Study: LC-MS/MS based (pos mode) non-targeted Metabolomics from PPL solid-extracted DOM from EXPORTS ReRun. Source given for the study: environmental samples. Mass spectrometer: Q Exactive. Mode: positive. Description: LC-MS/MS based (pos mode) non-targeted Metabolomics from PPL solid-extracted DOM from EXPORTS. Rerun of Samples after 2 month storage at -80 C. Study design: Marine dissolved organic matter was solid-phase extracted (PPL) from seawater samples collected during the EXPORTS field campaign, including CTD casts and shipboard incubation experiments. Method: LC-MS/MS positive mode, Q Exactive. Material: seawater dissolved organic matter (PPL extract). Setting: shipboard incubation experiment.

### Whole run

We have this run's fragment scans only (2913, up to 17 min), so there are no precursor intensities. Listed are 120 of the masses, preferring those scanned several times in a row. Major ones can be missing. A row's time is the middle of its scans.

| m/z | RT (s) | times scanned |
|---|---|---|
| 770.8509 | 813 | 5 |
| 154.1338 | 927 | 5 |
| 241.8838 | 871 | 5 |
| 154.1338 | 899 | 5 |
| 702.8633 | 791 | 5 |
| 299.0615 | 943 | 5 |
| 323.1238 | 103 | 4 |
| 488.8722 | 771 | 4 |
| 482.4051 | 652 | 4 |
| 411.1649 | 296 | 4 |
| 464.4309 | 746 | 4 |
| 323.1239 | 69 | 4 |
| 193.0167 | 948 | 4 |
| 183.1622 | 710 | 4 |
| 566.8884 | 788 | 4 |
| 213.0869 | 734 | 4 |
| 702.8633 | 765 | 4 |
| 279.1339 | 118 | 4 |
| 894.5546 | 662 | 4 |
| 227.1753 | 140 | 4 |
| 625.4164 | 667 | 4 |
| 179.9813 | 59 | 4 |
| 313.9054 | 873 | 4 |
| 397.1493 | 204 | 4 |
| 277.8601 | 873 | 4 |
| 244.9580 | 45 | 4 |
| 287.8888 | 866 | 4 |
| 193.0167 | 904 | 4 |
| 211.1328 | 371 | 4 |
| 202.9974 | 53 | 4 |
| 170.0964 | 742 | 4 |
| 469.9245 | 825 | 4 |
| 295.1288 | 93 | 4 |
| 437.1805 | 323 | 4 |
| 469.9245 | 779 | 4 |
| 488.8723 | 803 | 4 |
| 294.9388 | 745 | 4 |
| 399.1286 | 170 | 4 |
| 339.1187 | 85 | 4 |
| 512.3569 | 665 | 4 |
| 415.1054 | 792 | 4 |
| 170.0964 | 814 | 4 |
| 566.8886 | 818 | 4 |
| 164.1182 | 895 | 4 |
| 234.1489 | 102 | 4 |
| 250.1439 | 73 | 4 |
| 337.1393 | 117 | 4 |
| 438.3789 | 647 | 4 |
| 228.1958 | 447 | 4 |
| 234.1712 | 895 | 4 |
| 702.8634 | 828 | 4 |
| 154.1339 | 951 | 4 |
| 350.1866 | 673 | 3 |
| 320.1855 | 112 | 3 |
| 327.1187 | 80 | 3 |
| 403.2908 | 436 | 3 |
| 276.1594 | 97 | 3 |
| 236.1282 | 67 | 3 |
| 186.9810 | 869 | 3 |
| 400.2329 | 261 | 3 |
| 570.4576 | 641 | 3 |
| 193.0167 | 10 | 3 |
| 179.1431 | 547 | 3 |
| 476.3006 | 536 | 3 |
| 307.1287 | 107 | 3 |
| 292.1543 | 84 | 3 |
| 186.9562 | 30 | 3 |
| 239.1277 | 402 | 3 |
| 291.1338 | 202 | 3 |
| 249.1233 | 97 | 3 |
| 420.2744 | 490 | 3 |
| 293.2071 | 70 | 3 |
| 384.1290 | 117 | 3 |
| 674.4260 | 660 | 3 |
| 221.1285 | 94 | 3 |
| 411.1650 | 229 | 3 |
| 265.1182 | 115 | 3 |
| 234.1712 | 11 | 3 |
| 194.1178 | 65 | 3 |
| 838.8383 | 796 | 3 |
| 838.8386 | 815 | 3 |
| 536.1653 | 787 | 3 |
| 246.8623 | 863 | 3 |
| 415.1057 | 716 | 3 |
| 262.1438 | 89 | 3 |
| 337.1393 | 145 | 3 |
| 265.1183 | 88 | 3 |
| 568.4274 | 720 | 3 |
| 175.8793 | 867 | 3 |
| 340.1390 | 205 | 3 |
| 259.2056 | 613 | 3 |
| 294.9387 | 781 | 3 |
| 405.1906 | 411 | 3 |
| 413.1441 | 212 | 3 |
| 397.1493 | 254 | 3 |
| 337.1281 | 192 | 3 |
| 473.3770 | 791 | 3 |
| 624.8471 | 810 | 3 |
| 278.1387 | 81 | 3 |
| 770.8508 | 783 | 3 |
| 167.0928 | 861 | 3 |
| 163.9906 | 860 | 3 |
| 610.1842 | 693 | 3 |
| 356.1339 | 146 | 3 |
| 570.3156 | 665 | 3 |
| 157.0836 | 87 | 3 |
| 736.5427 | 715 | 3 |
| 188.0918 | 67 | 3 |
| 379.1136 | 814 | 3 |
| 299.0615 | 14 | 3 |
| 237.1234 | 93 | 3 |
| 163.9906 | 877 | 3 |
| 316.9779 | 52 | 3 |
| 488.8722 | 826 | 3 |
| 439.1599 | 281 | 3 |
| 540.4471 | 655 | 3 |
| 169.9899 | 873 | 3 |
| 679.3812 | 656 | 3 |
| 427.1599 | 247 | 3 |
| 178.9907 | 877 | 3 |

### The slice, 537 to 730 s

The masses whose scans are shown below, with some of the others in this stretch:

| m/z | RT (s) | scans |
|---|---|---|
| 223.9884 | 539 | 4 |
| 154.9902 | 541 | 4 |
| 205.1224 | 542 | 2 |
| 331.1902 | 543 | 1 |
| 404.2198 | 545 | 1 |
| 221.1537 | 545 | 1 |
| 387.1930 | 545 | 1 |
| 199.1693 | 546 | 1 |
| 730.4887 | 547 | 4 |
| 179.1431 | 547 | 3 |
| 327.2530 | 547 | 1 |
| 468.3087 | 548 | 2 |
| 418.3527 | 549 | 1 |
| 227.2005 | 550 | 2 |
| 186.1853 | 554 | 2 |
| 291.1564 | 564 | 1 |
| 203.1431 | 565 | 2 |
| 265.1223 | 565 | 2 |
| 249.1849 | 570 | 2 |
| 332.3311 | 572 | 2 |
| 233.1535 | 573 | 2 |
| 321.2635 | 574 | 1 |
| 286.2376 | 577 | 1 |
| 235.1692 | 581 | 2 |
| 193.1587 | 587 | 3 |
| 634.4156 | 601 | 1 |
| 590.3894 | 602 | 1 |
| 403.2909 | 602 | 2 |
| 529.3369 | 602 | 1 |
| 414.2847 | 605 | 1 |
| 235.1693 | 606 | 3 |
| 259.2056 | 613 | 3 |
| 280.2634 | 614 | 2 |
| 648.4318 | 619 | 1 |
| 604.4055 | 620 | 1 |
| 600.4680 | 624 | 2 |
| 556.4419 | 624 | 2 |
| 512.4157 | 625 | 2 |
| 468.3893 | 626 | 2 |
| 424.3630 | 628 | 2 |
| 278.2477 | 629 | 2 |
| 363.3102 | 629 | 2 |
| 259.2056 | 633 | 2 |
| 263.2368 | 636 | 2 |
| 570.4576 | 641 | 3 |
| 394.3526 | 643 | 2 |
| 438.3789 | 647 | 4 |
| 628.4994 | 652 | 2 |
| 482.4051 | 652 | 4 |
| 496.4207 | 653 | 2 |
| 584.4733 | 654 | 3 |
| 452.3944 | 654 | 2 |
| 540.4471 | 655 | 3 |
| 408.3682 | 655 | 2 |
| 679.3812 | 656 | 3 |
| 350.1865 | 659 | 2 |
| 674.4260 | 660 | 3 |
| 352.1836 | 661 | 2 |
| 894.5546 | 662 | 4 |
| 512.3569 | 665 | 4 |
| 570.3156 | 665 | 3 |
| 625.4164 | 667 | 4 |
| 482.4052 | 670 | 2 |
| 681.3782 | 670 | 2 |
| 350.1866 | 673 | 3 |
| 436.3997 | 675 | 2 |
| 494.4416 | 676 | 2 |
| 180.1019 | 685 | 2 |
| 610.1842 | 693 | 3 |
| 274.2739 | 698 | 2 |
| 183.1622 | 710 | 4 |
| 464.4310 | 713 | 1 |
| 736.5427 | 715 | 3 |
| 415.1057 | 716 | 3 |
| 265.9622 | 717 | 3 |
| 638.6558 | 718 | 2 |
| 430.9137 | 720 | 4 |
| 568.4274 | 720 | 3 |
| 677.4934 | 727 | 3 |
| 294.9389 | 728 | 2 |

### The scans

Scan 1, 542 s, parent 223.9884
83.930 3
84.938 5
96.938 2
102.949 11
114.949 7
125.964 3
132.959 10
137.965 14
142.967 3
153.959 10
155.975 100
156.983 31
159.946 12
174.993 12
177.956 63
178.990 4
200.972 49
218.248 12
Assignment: Likely inorganic or metal-containing ion.

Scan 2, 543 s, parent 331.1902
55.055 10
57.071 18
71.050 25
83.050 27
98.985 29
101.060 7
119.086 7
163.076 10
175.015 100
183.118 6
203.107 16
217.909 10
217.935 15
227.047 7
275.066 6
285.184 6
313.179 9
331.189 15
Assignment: Tentative composition C20H27O4+. Much of the strong signal is not assigned to this ion.

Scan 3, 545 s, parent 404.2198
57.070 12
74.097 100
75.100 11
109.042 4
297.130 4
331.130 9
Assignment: Small ions: 74.097 C4H12N+, 57.070 C4H9+. No formula scored well. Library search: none.

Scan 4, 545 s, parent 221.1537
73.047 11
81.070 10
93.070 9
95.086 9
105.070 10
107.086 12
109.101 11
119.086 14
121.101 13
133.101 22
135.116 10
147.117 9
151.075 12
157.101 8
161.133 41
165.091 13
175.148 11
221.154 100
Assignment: Ion formula C14H21O2+; adduct and structure open.
Assigned peaks: 221.154 C14H21O2+ precursor | 175.148 C13H19+ (loss of CH2O2) | 165.091 C10H13O2+ (loss of C4H8) | 161.133 C12H17+ (loss of C2H4O2) | 157.101 C12H13+ | 151.075 C9H11O2+ (loss of C5H10) | 147.117 C11H15+ (loss of C3H6O2) | 135.116 C10H15+ (loss of C4H6O2) | 133.101 C10H13+ (loss of C4H8O2) | 121.101 C9H13+ | 119.086 C9H11+ | 109.101 C8H13+ | 107.086 C8H11+ | 105.070 C8H9+ | 95.086 C7H11+ | 93.070 C7H9+ | 81.070 C6H9+

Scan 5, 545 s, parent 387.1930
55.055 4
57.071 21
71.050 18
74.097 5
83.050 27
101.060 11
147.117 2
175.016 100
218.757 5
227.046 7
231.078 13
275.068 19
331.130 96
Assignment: Tentative composition C21H27N2O5+.
Assigned peaks: 331.130 C17H19N2O5+ (loss of C4H8) | 275.068 C13H11N2O5+ | 231.078 C12H11N2O3+ | 227.046 C12H7N2O3+ | 101.060 C5H9O2+ | 83.050 C5H7O+ | 74.097 C4H12N+ | 71.050 C4H7O+ | 57.071 C4H9+

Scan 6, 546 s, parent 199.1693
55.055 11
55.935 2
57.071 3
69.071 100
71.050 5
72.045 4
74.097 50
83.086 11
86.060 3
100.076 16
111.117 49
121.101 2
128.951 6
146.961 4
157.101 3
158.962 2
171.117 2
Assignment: C12H23O2+; most likely C12H22O2 as [M+H]+. No structure assigned.
Assigned peaks: 111.117 C8H15+ (loss of C4H8O2) | 83.086 C6H11+ | 71.050 C4H7O+ | 69.071 C5H9+ | 55.055 C4H7+

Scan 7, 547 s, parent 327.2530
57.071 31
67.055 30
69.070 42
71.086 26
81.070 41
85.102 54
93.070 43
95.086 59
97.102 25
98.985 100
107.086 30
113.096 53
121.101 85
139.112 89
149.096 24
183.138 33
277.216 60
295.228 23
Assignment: C19H35O4+; most likely C19H34O4 as [M+H]+. No structure assigned. Likely class: Fatty Acyls.
Assigned peaks: 295.228 C18H31O3+ (loss of CH4O) | 183.138 C11H19O2+ | 149.096 C10H13O+ | 139.112 C9H15O+ | 121.101 C9H13+ | 113.096 C7H13O+ | 107.086 C8H11+ | 97.102 C7H13+ | 95.086 C7H11+ | 93.070 C7H9+ | 85.102 C6H13+ | 81.070 C6H9+ | 71.086 C5H11+ | 69.070 C5H9+ | 67.055 C5H7+ | 57.071 C4H9+

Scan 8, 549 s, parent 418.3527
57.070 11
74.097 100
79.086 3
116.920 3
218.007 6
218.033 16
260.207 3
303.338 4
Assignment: Tentative composition C23H48NO5+.
Assigned peaks: 74.097 C4H12N+ | 57.070 C4H9+

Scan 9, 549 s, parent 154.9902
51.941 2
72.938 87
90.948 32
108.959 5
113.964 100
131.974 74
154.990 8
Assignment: Likely inorganic or metal-containing ion.

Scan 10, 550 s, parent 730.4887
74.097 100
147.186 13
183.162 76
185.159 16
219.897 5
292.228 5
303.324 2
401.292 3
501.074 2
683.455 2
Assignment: Ranked ion formulas (unconfirmed): C42H68NO9+, score 0.75. If right, neutral C42H67NO9, [M+H]+. Under C42H68NO9+: fragment formulas: 292.228 C18H30NO2+, 74.097 C4H12N+. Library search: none.

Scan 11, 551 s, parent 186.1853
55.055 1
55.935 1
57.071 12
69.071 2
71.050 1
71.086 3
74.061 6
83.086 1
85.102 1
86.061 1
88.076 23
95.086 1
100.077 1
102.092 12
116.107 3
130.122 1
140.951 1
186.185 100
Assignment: [M+H]+ of C11H23NO; probably undecanamide, CCCCCCCCCCC(N)=O or a near isomer. Likely class: Fatty Acyls.
Assigned peaks: 186.185 C11H24NO+ precursor | 130.122 C7H16NO+ (loss of C4H8) | 116.107 C6H14NO+ (loss of C5H10) | 102.092 C5H12NO+ (loss of C6H12) | 100.077 C5H10NO+ (loss of C6H14) | 88.076 C4H10NO+ (loss of C7H14) | 85.102 C6H13+ | 83.086 C6H11+ | 74.061 C3H8NO+ | 71.086 C5H11+ | 71.050 C4H7O+ | 69.071 C5H9+ | 57.071 C4H9+

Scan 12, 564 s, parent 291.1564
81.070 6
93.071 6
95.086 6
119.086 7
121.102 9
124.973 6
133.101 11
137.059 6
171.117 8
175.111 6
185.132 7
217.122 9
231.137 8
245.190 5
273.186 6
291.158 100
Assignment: Ion formula C15H24NaO4+; adduct and structure open. Another ion of the same compound would help confirm this.
Assigned peaks: 291.158 C15H24NaO4+ precursor | 217.122 C14H17O2+ | 175.111 C12H15O+ | 171.117 C13H15+ | 137.059 C8H9O2+ | 133.101 C10H13+ | 121.102 C9H13+ | 119.086 C9H11+ | 95.086 C7H11+ | 93.071 C7H9+ | 81.070 C6H9+

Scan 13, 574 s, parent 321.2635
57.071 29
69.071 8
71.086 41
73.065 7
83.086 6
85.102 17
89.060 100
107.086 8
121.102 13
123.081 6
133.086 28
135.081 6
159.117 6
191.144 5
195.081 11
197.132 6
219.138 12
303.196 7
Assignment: C17H37O5+; most likely C17H36O5 as [M+H]+. No structure assigned. Likely class: Organooxygen compounds.
Possible structures for C17H36O5 [M+H]+ (probability): 2-[2-[2-(2-nonoxyethoxy)ethoxy]ethoxy]ethanol, CCCCCCCCCOCCOCCOCCOCCO, p=29% | not listed, p=71%
Assigned peaks: 159.117 C12H15+ | 135.081 C9H11O+ | 123.081 C8H11O+ | 121.102 C9H13+ | 107.086 C8H11+ | 85.102 C6H13+ | 83.086 C6H11+ | 73.065 C4H9O+ | 71.086 C5H11+ | 69.071 C5H9+ | 57.071 C4H9+

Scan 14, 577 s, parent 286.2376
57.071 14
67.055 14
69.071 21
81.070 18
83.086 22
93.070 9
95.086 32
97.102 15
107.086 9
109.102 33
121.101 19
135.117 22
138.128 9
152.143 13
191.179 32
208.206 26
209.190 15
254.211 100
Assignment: C16H32NO3+; most likely C16H31NO3 as [M+H]+. No structure assigned.
Assigned peaks: 254.211 C15H28NO2+ (loss of CH4O) | 209.190 C14H25O+ (loss of C2H7NO2) | 208.206 C14H26N+ (loss of C2H6O3) | 191.179 C14H23+ | 152.143 C10H18N+ | 138.128 C9H16N+ | 135.117 C10H15+ | 121.101 C9H13+ | 109.102 C8H13+ | 107.086 C8H11+ | 97.102 C7H13+ | 95.086 C7H11+ | 93.070 C7H9+ | 83.086 C6H11+ | 81.070 C6H9+ | 69.071 C5H9+ | 67.055 C5H7+ | 57.071 C4H9+

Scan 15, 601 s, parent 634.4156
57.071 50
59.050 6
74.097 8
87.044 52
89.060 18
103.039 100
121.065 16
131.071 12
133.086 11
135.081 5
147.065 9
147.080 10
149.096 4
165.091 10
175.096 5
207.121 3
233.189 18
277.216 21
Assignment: C32H60NO11+; most likely C32H56O11 as [M+NH4]+. No structure assigned. Likely class: Benzene and substituted derivatives.
Possible structures for C32H56O11 [M+NH4]+ (probability): CC(C)(C)CC(C)(C)c1ccc(OCCOCCOCCOCCOCCOCCOCCOCCOCC(=O)O)cc1 (in silico), p=9% | CCCCCCCCc1ccccc1OCCOCCOCCOCCOCCOCCOCCOCCOCC(=O)O, p=6% | CCCCCCCCc1ccc(OCCOCCOCCOCCOCCOCCOCCOCCOCC(=O)O)cc1, p=3% | not listed, p=82%
Assigned peaks: 277.216 C18H29O2+ | 175.096 C8H15O4+ | 165.091 C10H13O2+ | 147.080 C10H11O+ | 147.065 C6H11O4+ | 135.081 C9H11O+ | 133.086 C6H13O3+ | 131.071 C6H11O3+ | 121.065 C8H9O+ | 103.039 C4H7O3+ | 89.060 C4H9O2+ | 87.044 C4H7O2+ | 59.050 C3H7O+ | 57.071 C4H9+

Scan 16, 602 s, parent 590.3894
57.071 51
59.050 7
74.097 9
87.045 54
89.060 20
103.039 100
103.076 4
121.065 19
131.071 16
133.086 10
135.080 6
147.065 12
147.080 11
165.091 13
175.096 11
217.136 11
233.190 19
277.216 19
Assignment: C30H56NO10+; most likely C30H52O10 as [M+NH4]+. No structure assigned. Likely class: Benzene and substituted derivatives.
Possible structures for C30H52O10 [M+NH4]+ (probability): CC(C)(C)CC(C)(C)c1ccc(OCCOCCOCCOCCOCCOCCOCCOCC(=O)O)cc1 (in silico), p=18% | CCCCCCCCc1ccc(OCCOCCOCCOCCOCCOCCOCCOCC(=O)O)cc1, p=7% | not listed, p=75%
Assigned peaks: 277.216 C18H29O2+ | 233.190 C16H25O+ | 175.096 C8H15O4+ | 165.091 C10H13O2+ | 147.080 C10H11O+ | 147.065 C6H11O4+ | 135.080 C9H11O+ | 133.086 C6H13O3+ | 131.071 C6H11O3+ | 121.065 C8H9O+ | 103.076 C5H11O2+ | 103.039 C4H7O3+ | 89.060 C4H9O2+ | 87.045 C4H7O2+ | 59.050 C3H7O+ | 57.071 C4H9+

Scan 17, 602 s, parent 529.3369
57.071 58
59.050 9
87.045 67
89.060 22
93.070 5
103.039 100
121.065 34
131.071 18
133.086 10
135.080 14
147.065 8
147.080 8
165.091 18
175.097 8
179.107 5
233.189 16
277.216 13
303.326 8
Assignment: C28H49O9+; most likely C28H48O9 as [M+H]+. No structure assigned.
Possible structures for C28H48O9 [M+H]+ (probability): CCCCCCCCc1ccc(OCCOCCOCCOCCOCCOCCOCC(=O)O)cc1, p=31% | CC(C)(C)CC(C)(C)c1ccc(OCCOCCOCCOCCOCCOCCOCC(=O)O)cc1 (in silico), p=12% | not listed, p=57%
Assigned peaks: 179.107 C11H15O2+ | 175.097 C8H15O4+ | 165.091 C10H13O2+ | 147.080 C10H11O+ | 147.065 C6H11O4+ | 135.080 C9H11O+ | 133.086 C6H13O3+ | 131.071 C6H11O3+ | 121.065 C8H9O+ | 103.039 C4H7O3+ | 93.070 C7H9+ | 89.060 C4H9O2+ | 87.045 C4H7O2+ | 59.050 C3H7O+ | 57.071 C4H9+

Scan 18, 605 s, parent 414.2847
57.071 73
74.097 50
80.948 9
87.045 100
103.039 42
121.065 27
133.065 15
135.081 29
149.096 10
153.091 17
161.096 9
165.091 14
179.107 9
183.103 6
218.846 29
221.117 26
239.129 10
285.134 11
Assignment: Ion formula C22H40NO6+; adduct and structure open.
Assigned peaks: 285.134 C14H21O6+ | 239.129 C13H19O4+ | 221.117 C13H17O3+ | 183.103 C10H15O3+ | 179.107 C11H15O2+ | 165.091 C10H13O2+ | 161.096 C11H13O+ | 153.091 C9H13O2+ | 149.096 C10H13O+ | 135.081 C9H11O+ | 133.065 C9H9O+ | 121.065 C8H9O+ | 103.039 C4H7O3+ | 87.045 C4H7O2+ | 57.071 C4H9+

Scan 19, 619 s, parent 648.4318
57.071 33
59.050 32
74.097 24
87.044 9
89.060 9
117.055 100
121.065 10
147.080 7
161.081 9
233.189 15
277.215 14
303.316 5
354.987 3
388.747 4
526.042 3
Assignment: Ion formula C33H62NO11+; adduct and structure open. Likely class: Benzene and substituted derivatives.
Assigned peaks: 161.081 C7H13O4+ | 147.080 C10H11O+ | 121.065 C8H9O+ | 117.055 C5H9O3+ | 89.060 C4H9O2+ | 87.044 C4H7O2+ | 59.050 C3H7O+ | 57.071 C4H9+

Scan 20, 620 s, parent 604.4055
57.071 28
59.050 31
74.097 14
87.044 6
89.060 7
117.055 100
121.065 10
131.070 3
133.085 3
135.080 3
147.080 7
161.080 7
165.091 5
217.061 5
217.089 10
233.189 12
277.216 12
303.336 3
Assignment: C31H58NO10+; most likely C31H54O10 as [M+NH4]+. No structure assigned. Likely class: Benzene and substituted derivatives.
Possible structures for C31H54O10 [M+NH4]+ (probability): COC(=O)COCCOCCOCCOCCOCCOCCOCCOc1ccc(C(C)(C)CC(C)(C)C)cc1 (in silico), p=17% | CCCCCCCCc1ccc(OCCOCCOCCOCCOCCOCCOCCOCC(=O)OC)cc1, p=10% | not listed, p=73%
Assigned peaks: 165.091 C10H13O2+ | 147.080 C10H11O+ | 121.065 C8H9O+ | 117.055 C5H9O3+ | 89.060 C4H9O2+ | 87.044 C4H7O2+ | 59.050 C3H7O+ | 57.071 C4H9+

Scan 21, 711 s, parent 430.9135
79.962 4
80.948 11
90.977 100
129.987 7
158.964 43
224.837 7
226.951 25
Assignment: Likely salt cluster ion.

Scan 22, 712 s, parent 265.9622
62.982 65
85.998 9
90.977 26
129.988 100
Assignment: Likely inorganic or metal-containing ion.

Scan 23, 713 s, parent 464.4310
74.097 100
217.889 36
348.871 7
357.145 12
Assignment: Ion formula C26H58NO5+; adduct and structure open. Likely class: Organooxygen compounds. This scan alone may not settle the call.

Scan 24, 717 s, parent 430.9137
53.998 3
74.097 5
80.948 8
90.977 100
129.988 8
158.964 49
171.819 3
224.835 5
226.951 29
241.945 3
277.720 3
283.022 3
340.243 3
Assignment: Likely salt cluster ion.

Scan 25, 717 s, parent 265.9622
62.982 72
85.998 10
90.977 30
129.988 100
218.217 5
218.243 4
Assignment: Likely inorganic or metal-containing ion.

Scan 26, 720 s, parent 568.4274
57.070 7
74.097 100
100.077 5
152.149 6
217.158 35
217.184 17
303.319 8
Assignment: Small ions: 74.097 C4H12N+, 57.070 C4H9+. No formula scored well. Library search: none.

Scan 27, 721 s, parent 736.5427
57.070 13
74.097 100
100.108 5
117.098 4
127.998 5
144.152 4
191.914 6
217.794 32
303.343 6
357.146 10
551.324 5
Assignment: Small ions: 74.097 C4H12N+, 57.070 C4H9+. No formula scored well. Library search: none.

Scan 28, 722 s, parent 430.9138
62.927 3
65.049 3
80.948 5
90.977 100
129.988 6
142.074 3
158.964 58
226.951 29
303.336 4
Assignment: Likely salt cluster ion.

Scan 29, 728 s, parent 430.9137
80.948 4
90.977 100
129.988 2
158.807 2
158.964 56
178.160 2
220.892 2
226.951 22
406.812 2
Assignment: Likely salt cluster ion.

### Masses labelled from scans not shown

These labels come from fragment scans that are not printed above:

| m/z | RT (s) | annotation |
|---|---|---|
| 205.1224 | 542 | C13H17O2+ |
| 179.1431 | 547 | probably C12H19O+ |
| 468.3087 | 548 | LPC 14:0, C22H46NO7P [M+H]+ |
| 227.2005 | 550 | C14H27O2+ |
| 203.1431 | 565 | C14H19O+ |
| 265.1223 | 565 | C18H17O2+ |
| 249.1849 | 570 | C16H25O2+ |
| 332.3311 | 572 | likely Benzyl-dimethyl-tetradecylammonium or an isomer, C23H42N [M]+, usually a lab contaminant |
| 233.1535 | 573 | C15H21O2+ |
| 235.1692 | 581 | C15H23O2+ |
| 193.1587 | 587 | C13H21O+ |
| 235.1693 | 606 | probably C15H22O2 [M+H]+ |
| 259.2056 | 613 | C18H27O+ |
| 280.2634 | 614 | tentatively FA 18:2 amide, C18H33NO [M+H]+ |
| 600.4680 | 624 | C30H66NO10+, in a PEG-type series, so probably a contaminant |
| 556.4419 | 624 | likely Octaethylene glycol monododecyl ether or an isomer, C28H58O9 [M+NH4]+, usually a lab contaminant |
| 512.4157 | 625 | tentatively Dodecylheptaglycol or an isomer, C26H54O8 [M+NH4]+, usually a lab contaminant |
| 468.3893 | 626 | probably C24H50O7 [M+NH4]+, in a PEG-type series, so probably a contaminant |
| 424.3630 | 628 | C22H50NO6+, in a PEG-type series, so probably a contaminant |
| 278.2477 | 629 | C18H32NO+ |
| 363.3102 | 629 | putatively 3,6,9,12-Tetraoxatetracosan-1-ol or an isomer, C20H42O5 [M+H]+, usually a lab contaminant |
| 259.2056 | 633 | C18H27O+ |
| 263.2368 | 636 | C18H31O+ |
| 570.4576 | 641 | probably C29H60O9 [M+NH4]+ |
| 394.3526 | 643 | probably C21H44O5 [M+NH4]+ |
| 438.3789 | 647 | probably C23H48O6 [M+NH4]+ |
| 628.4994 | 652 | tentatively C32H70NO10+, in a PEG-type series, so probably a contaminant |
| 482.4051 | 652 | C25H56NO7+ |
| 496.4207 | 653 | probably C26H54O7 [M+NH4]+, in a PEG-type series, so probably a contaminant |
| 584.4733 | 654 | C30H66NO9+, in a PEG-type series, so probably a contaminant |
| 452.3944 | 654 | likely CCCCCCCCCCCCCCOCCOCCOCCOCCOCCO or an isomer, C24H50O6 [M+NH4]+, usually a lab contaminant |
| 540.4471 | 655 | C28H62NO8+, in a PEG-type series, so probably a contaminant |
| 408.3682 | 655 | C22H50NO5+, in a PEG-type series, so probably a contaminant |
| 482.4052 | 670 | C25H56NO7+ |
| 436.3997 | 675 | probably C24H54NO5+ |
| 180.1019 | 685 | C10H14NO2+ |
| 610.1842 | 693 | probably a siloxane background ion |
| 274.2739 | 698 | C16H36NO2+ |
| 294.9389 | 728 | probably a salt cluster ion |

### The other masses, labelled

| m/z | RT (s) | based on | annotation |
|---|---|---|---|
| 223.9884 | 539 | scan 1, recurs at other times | probably an inorganic or metal-containing ion (perhaps background, or a peak's tail) |
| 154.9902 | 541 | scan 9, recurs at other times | probably an inorganic or metal-containing ion (perhaps background, or a peak's tail) |
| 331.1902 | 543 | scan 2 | tentatively C20H27O4+ (the spectrum may be mixed) |
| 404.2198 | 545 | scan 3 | unknown |
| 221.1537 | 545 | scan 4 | C14H21O2+ |
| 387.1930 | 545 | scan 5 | tentatively C21H27N2O5+ |
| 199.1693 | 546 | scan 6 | probably C12H22O2 [M+H]+ |
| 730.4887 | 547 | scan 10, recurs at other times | unknown (perhaps background, or a peak's tail) |
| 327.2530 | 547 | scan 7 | probably C19H34O4 [M+H]+ |
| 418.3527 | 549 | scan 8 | tentatively C23H48NO5+ |
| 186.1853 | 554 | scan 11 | likely undecanamide or an isomer, C11H23NO [M+H]+ |
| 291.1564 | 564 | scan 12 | probably C15H24NaO4+ |
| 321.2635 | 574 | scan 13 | probably C17H36O5 [M+H]+ |
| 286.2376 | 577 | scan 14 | probably C16H31NO3 [M+H]+ |
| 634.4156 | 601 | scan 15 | probably C32H56O11 [M+NH4]+, in a PEG-type series, so probably a contaminant |
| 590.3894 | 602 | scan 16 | probably C30H52O10 [M+NH4]+, in a PEG-type series, so probably a contaminant |
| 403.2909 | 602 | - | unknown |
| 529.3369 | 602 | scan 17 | probably C28H48O9 [M+H]+ |
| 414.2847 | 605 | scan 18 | C22H40NO6+, in a PEG-type series, so probably a contaminant |
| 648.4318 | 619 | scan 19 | C33H62NO11+ |
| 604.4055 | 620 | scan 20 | probably C31H54O10 [M+NH4]+ |
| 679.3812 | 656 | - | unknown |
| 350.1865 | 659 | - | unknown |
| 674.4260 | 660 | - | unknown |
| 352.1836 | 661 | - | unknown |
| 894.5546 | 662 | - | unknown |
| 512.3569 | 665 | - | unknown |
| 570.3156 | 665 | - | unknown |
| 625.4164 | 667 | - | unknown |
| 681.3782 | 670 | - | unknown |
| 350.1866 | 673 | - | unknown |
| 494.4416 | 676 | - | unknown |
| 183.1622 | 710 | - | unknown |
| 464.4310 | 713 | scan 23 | probably C26H58NO5+ |
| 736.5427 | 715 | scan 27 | unknown |
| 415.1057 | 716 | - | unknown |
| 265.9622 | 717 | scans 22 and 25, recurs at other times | probably an inorganic or metal-containing ion (perhaps background, or a peak's tail) |
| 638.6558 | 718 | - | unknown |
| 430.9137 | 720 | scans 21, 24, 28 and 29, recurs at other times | probably a salt cluster ion (perhaps background, or a peak's tail) |
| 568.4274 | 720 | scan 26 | unknown |
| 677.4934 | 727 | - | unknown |